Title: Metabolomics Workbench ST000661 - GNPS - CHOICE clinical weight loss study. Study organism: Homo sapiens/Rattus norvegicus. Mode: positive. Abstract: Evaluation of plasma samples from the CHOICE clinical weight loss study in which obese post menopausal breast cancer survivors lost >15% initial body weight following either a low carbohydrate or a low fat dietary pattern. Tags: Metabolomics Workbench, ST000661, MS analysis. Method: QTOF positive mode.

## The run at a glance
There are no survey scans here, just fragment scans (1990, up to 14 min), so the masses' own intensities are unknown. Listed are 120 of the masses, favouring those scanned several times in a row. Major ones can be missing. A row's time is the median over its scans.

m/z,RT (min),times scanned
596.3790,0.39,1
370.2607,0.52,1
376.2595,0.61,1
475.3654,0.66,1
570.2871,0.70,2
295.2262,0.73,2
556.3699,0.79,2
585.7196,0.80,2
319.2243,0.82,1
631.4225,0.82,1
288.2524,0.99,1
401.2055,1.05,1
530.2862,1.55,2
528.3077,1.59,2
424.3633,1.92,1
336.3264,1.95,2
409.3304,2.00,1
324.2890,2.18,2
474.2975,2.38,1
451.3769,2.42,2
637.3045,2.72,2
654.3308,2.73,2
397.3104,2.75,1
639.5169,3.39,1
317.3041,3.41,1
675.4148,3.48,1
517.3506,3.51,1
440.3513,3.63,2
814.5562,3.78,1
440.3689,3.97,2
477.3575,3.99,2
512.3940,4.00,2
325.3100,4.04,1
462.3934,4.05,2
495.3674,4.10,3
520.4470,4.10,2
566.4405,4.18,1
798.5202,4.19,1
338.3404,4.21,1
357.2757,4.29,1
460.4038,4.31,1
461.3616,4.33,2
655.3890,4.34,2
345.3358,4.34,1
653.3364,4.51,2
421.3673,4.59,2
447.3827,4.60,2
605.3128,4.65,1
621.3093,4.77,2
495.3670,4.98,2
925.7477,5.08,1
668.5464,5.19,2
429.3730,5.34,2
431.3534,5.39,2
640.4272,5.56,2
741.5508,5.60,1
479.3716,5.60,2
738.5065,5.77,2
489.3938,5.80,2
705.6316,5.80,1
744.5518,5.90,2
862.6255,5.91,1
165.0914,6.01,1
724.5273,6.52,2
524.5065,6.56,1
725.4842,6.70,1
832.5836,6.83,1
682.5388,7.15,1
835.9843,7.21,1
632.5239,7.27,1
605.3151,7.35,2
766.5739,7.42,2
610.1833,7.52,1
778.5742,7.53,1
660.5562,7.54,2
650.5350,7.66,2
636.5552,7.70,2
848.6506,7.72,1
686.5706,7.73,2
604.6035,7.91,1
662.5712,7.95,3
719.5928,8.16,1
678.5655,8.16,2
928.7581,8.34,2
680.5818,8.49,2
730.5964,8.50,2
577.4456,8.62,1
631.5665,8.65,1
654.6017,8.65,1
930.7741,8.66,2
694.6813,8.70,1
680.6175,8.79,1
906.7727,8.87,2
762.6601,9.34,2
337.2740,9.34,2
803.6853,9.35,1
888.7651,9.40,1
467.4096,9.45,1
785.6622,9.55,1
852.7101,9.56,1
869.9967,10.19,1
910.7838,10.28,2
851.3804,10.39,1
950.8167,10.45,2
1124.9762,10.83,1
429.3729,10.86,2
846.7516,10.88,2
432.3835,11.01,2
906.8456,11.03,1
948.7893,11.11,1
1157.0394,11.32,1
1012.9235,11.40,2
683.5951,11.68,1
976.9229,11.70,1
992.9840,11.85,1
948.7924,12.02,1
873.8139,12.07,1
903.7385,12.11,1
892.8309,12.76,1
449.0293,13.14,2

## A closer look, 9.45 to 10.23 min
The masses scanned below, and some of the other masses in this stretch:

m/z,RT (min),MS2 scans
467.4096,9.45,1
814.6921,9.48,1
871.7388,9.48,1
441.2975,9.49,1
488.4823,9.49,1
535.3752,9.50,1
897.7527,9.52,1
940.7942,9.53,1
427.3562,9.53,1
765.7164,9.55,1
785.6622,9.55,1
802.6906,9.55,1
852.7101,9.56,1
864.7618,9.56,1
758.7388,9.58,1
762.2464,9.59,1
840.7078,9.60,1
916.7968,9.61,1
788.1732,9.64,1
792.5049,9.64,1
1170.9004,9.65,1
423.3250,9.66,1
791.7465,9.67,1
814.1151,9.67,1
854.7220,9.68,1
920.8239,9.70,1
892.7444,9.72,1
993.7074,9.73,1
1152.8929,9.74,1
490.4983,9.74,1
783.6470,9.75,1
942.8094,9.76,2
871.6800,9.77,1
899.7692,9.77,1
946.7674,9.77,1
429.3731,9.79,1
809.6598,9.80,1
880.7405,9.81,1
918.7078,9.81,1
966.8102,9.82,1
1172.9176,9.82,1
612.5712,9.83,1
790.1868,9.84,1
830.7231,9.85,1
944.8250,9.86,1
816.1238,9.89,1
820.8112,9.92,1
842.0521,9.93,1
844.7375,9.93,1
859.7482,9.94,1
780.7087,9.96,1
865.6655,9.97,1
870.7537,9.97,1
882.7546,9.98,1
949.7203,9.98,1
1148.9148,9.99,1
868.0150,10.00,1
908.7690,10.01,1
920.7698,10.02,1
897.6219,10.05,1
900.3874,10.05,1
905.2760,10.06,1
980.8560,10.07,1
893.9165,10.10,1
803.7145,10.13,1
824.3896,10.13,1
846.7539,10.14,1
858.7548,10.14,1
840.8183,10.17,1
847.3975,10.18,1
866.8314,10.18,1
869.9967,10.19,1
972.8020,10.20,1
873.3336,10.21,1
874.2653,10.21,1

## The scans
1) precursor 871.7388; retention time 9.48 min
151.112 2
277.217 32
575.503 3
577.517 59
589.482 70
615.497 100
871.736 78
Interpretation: Tentative composition C55H99O7+.
Peak formulas, by exact mass: m/z 277.217 C18H29O2+ | m/z 577.517 C37H69O4+ | m/z 589.482 C37H65O5+ | m/z 615.497 C39H67O5+ | m/z 871.736 C55H99O7+ (precursor)

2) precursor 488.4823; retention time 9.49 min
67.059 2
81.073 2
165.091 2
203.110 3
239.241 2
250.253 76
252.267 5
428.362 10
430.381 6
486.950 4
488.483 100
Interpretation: Probably Cer 33:1;O2, C33H65NO3, as [M+H-2H2O]+.
Peak formulas, by exact mass: m/z 250.253 C17H32N+ | m/z 488.483 C33H62NO+ (precursor)

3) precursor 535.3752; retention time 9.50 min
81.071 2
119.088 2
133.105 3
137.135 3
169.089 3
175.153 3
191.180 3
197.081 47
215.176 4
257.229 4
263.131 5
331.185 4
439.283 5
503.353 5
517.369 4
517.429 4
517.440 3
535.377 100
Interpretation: Tentative formulas, best first: C27H55N2O6S+, score 0.17. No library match.

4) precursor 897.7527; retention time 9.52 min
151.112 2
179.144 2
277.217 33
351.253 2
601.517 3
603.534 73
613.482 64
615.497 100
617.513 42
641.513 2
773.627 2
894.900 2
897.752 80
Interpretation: Tentative composition C57H101O7+. This ion alone may not settle the call.
Peak formulas, by exact mass: m/z 277.217 C18H29O2+ | m/z 603.534 C39H71O4+ | m/z 613.482 C39H65O5+ | m/z 615.497 C39H67O5+ | m/z 617.513 C39H69O5+ | m/z 897.752 C57H101O7+ (precursor)

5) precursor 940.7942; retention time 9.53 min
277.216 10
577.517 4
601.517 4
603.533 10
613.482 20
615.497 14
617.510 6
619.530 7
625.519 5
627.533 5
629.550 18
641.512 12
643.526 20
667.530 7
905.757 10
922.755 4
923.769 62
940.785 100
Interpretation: Precursor loses NH3 to 923.769, H2O + NH3 to 905.757. No confident formula. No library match. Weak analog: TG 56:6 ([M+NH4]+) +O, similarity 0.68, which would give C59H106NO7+.

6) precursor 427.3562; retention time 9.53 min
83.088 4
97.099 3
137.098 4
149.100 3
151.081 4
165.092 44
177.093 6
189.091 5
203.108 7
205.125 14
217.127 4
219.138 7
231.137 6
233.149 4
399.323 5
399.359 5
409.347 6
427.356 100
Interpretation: Ion C29H47O2+, likely [M+H]+ of C29H46O2; structure open. Class: Prenol lipids.
Chance of each structure for C29H46O2 [M+H]+: CC(C)=CCCC(C)=CCCC(C)CCCC1(C)CCc2c(C)c(O)c(C)c(C)c2O1 0.39 | Cc1c(C)c2c(c(C)c1O)CCC(C)(CCCC(C)CC=CC(C)C=CCC(C)C)O2 0.10 | C=CC(C(C)CCC=C(C)CCCC(C)C)C1(C)CCc2c(C)c(O)c(C)c(C)c2O1 0.07 | none of these 0.44
Peak formulas, by exact mass: m/z 165.092 C10H13O2+ | m/z 189.091 C12H13O2+ | m/z 203.108 C13H15O2+ | m/z 219.138 C14H19O2+ | m/z 231.137 C15H19O2+ loss of C14H28 | m/z 409.347 C29H45O+ loss of H2O | m/z 427.356 C29H47O2+ (precursor)

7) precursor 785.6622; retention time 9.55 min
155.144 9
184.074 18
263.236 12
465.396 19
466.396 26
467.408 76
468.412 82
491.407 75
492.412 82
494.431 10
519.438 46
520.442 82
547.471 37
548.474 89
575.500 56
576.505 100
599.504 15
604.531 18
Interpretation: Tentative composition C50H89O6+.

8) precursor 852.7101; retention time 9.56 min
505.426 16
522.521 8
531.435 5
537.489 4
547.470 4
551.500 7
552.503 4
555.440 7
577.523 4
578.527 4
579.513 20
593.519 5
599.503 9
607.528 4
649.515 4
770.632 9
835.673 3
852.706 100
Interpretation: Tentative composition C54H94NO6+. A better scan would help confirm this.
Peak formulas, by exact mass: m/z 505.426 C32H57O4+ | m/z 537.489 C34H65O4+ | m/z 555.440 C36H59O4+ | m/z 579.513 C40H67O2+ | m/z 593.519 C40H67NO2+• | m/z 599.503 C39H67O4+ | m/z 607.528 C38H71O5+ | m/z 770.632 C48H84NO6+ loss of C6H10 | m/z 852.706 C54H94NO6+ (precursor)

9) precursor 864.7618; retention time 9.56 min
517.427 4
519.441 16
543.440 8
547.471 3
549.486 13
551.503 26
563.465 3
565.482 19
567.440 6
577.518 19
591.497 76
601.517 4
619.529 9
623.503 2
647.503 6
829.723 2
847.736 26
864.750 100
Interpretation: Tentative composition C53H102NO7+.
Peak formulas, by exact mass: m/z 519.441 C33H59O4+ | m/z 549.486 C35H65O4+ | m/z 551.503 C35H67O4+ | m/z 563.465 C35H63O5+ | m/z 565.482 C35H65O5+ | m/z 577.518 C37H69O4+ | m/z 591.497 C37H67O5+ | m/z 619.529 C39H71O5+ | m/z 847.736 C53H99O7+ loss of NH3

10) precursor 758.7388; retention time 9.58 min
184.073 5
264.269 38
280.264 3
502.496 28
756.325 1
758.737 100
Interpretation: Tentative formulas, best first: C50H96NO3+, score 0.83. If C50H96NO3+: fragment formulas: 502.496 C34H64NO+, 280.264 C18H34NO+, 264.269 C18H34N+. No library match.

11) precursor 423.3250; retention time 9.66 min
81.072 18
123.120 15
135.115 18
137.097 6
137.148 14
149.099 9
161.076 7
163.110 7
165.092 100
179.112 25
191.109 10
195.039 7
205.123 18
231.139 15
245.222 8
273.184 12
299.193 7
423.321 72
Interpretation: Small ions: 165.092 C10H13O2+, 137.097 C9H13O+. No confident formula. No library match.

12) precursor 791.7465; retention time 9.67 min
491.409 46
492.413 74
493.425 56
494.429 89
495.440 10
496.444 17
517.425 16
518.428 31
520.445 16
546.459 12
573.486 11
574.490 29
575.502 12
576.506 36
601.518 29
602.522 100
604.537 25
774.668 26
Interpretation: Tentative composition C51H99O5+.

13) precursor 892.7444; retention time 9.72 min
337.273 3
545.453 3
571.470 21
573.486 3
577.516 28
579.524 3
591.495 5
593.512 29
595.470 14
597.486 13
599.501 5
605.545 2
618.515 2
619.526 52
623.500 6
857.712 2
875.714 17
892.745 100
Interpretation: Composition C57H98NO6+; not identified further. Class: Glycerolipids.
Peak formulas, by exact mass: m/z 337.273 C21H37O3+ | m/z 571.470 C37H63O4+ | m/z 573.486 C37H65O4+ | m/z 593.512 C37H69O5+ | m/z 595.470 C39H63O4+ | m/z 597.486 C39H65O4+ | m/z 599.501 C39H67O4+ | m/z 875.714 C57H95O6+ loss of NH3 | m/z 892.745 C57H98NO6+ (precursor)

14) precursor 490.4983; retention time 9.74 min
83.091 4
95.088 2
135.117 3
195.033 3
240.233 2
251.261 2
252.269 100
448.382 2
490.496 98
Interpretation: Tentative composition C33H64NO+.
Peak formulas, by exact mass: m/z 252.269 C17H34N+ | m/z 490.496 C33H64NO+ (precursor)

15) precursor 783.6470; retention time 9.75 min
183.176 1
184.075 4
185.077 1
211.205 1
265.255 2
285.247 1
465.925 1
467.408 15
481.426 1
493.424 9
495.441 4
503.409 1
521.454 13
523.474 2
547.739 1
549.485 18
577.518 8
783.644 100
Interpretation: Tentative composition C48H88NaO6+.
Peak formulas, by exact mass: m/z 211.205 C14H27O+ | m/z 265.255 C18H33O+ | m/z 523.474 C33H63O4+ | m/z 549.485 C33H66NaO4+ | m/z 783.644 C48H88NaO6+ (precursor)

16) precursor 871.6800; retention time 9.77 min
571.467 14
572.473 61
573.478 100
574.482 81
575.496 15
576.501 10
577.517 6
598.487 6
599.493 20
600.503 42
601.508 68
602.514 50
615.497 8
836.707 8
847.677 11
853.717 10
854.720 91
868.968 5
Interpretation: Tentative composition C55H92NaO6+. This ion alone may not settle the call.

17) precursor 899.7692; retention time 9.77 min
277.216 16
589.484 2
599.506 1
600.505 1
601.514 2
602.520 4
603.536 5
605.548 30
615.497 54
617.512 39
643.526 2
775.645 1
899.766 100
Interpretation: Tentative composition C57H103O7+.
Peak formulas, by exact mass: m/z 277.216 C18H29O2+ | m/z 603.536 C39H71O4+ | m/z 605.548 C39H73O4+ | m/z 615.497 C39H67O5+ | m/z 617.512 C39H69O5+ | m/z 899.766 C57H103O7+ (precursor)

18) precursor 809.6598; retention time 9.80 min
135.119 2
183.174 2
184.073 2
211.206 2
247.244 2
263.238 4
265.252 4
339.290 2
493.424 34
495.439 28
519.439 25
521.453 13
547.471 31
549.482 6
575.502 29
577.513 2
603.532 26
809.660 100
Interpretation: Tentative composition C50H90NaO6+.
Peak formulas, by exact mass: m/z 183.174 C12H23O+ | m/z 211.206 C14H27O+ | m/z 247.244 C18H31+ | m/z 263.238 C18H31O+ | m/z 339.290 C21H39O3+ | m/z 521.453 C31H62NaO4+ | m/z 603.532 C37H72NaO4+ | m/z 809.660 C50H90NaO6+ (precursor)

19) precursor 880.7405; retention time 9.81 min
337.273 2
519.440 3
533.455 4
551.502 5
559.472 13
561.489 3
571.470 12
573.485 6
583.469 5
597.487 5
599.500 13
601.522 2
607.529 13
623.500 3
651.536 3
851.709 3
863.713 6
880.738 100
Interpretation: Level 3: TG 53:7 | C56H94O6 | [M+NH4]+.
Peak formulas, by exact mass: m/z 337.273 C21H37O3+ | m/z 519.440 C33H59O4+ | m/z 533.455 C34H61O4+ | m/z 551.502 C35H67O4+ | m/z 559.472 C36H63O4+ | m/z 561.489 C36H65O4+ | m/z 573.485 C37H65O4+ | m/z 597.487 C39H65O4+ | m/z 601.522 C39H69O4+ | m/z 607.529 C38H71O5+ | m/z 651.536 C43H71O4+ | m/z 851.709 C55H95O6+ loss of CH3N | m/z 863.713 C56H95O6+ loss of NH3 | m/z 880.738 C56H98NO6+ (precursor)

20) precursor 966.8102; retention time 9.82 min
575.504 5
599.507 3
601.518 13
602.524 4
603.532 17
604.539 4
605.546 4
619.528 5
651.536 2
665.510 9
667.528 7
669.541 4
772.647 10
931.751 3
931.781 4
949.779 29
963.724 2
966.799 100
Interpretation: Composition C59H109NNaO7+; not identified further. This ion alone may not settle the call.
Peak formulas, by exact mass: m/z 599.507 C39H67O4+ | m/z 605.546 C37H74NaO4+ | m/z 651.536 C41H72NaO4+ | m/z 665.510 C41H70NaO5+ | m/z 667.528 C41H72NaO5+ | m/z 669.541 C41H74NaO5+ | m/z 949.779 C59H106NaO7+ loss of NH3

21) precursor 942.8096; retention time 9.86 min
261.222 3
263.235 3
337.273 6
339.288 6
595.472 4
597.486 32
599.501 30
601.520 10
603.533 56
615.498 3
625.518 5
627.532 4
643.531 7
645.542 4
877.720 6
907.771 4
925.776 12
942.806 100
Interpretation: No confident formula. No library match. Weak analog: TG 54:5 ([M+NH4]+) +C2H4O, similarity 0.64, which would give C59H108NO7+.

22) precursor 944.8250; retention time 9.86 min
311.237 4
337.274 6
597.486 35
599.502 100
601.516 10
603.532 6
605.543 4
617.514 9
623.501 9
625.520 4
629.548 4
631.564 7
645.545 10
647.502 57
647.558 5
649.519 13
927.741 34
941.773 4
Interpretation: Composition C59H110NO7+; not identified further. A better scan would help confirm this.

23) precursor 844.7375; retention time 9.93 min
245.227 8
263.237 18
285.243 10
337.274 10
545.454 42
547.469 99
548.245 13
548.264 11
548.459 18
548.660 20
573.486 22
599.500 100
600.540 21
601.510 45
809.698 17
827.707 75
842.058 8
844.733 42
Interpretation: Composition C53H98NO6+; not identified further.

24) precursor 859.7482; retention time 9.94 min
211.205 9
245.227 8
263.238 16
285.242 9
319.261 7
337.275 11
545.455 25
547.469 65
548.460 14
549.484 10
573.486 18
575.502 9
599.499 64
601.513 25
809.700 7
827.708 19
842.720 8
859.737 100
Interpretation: Tentative composition C53H99N2O6+. This ion alone may not settle the call.
Peak formulas, by exact mass: m/z 211.205 C14H27O+ | m/z 245.227 C18H29+ | m/z 263.238 C18H31O+ | m/z 285.242 C17H33O3+ | m/z 319.261 C16H35N2O4+ | m/z 337.275 C21H37O3+ | m/z 547.469 C30H63N2O6+ | m/z 549.484 C30H65N2O6+ | m/z 599.499 C34H67N2O6+ | m/z 601.513 C34H69N2O6+ | m/z 842.720 C53H96NO6+ loss of NH3

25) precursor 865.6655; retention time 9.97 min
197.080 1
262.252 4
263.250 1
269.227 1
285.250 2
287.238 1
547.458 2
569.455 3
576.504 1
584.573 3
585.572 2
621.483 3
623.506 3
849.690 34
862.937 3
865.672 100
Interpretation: Tentative composition C53H94KO6+. This ion alone may not settle the call.

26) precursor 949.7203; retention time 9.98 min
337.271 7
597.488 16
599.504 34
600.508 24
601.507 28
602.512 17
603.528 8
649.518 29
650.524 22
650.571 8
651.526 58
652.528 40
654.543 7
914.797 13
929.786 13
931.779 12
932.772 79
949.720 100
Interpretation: Tentative composition C61H98NaO6+. This ion alone may not settle the call.

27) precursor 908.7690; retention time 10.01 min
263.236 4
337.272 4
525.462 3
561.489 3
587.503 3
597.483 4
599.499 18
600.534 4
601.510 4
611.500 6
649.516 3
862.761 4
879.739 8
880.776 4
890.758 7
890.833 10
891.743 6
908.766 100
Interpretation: Composition C58H102NO6+; not identified further.

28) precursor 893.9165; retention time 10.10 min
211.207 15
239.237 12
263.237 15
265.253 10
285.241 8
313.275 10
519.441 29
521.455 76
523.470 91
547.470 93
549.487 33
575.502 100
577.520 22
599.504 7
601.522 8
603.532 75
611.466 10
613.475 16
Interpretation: No confident formula. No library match.

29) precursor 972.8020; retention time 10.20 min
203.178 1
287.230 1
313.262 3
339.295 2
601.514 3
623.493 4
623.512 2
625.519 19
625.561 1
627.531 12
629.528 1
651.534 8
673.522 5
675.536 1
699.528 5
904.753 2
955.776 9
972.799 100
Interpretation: Composition C63H106NO6+; not identified further. Class: Glycerolipids.
Peak formulas, by exact mass: m/z 339.295 C24H37N+• | m/z 623.493 C40H65NO4+• | m/z 625.519 C41H69O4+ | m/z 629.528 C44H69O2+ | m/z 651.534 C43H71O4+ | m/z 673.522 C45H69O4+ | m/z 675.536 C45H71O4+ | m/z 904.753 C62H98NO3+ | m/z 955.776 C63H103O6+ loss of NH3 | m/z 972.799 C63H106NO6+ (precursor)

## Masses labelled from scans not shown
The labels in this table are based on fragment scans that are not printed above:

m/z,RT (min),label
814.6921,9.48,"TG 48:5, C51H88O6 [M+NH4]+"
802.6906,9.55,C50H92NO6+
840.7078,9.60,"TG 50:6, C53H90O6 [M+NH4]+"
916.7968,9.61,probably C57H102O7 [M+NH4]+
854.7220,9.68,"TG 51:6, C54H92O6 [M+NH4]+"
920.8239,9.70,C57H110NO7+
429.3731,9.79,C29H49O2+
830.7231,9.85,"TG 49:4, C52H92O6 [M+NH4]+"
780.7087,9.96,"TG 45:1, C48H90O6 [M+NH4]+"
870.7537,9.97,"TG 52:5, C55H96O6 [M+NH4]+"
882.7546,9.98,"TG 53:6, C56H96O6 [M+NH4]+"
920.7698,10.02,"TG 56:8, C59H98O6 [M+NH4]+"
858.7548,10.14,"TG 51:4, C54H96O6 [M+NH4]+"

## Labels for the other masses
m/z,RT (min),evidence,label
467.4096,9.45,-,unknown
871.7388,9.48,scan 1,tentatively C55H99O7+
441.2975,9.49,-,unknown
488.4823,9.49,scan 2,"likely Cer 33:1;O2, C33H65NO3 [M+H-2H2O]+"
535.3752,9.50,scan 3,unknown
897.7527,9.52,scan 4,tentatively C57H101O7+
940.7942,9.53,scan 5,unknown
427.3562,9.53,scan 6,probably C29H46O2 [M+H]+
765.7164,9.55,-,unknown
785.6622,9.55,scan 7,tentatively C50H89O6+
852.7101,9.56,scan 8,tentatively C54H94NO6+
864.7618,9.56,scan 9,tentatively C53H102NO7+
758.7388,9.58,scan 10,unknown
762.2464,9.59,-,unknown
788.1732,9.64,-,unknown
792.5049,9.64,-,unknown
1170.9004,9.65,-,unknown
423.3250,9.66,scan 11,unknown
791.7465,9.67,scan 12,tentatively C51H99O5+
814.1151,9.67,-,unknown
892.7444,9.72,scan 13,C57H98NO6+
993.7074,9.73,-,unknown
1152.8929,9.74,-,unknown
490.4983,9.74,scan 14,tentatively C33H64NO+
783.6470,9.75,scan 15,tentatively C48H88NaO6+
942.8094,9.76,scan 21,unknown
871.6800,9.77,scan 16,tentatively C55H92NaO6+
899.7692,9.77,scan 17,tentatively C57H103O7+
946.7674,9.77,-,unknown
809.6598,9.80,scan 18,tentatively C50H90NaO6+
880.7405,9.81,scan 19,"TG 53:7, C56H94O6 [M+NH4]+"
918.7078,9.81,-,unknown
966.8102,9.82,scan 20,probably C59H109NNaO7+
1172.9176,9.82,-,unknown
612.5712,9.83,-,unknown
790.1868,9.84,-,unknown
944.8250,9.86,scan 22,probably C59H110NO7+
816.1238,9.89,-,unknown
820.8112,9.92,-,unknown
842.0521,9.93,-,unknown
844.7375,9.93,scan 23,probably C53H98NO6+
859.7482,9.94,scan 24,tentatively C53H99N2O6+
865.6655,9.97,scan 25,tentatively C53H94KO6+
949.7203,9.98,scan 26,tentatively C61H98NaO6+
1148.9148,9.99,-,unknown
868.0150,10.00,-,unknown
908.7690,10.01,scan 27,probably C58H102NO6+
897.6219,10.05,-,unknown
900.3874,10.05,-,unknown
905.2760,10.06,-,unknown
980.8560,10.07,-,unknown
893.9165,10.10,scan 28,unknown
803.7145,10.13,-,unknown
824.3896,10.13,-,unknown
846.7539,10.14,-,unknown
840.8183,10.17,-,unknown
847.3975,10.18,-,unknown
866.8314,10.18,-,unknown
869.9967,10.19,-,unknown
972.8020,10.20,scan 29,C63H106NO6+
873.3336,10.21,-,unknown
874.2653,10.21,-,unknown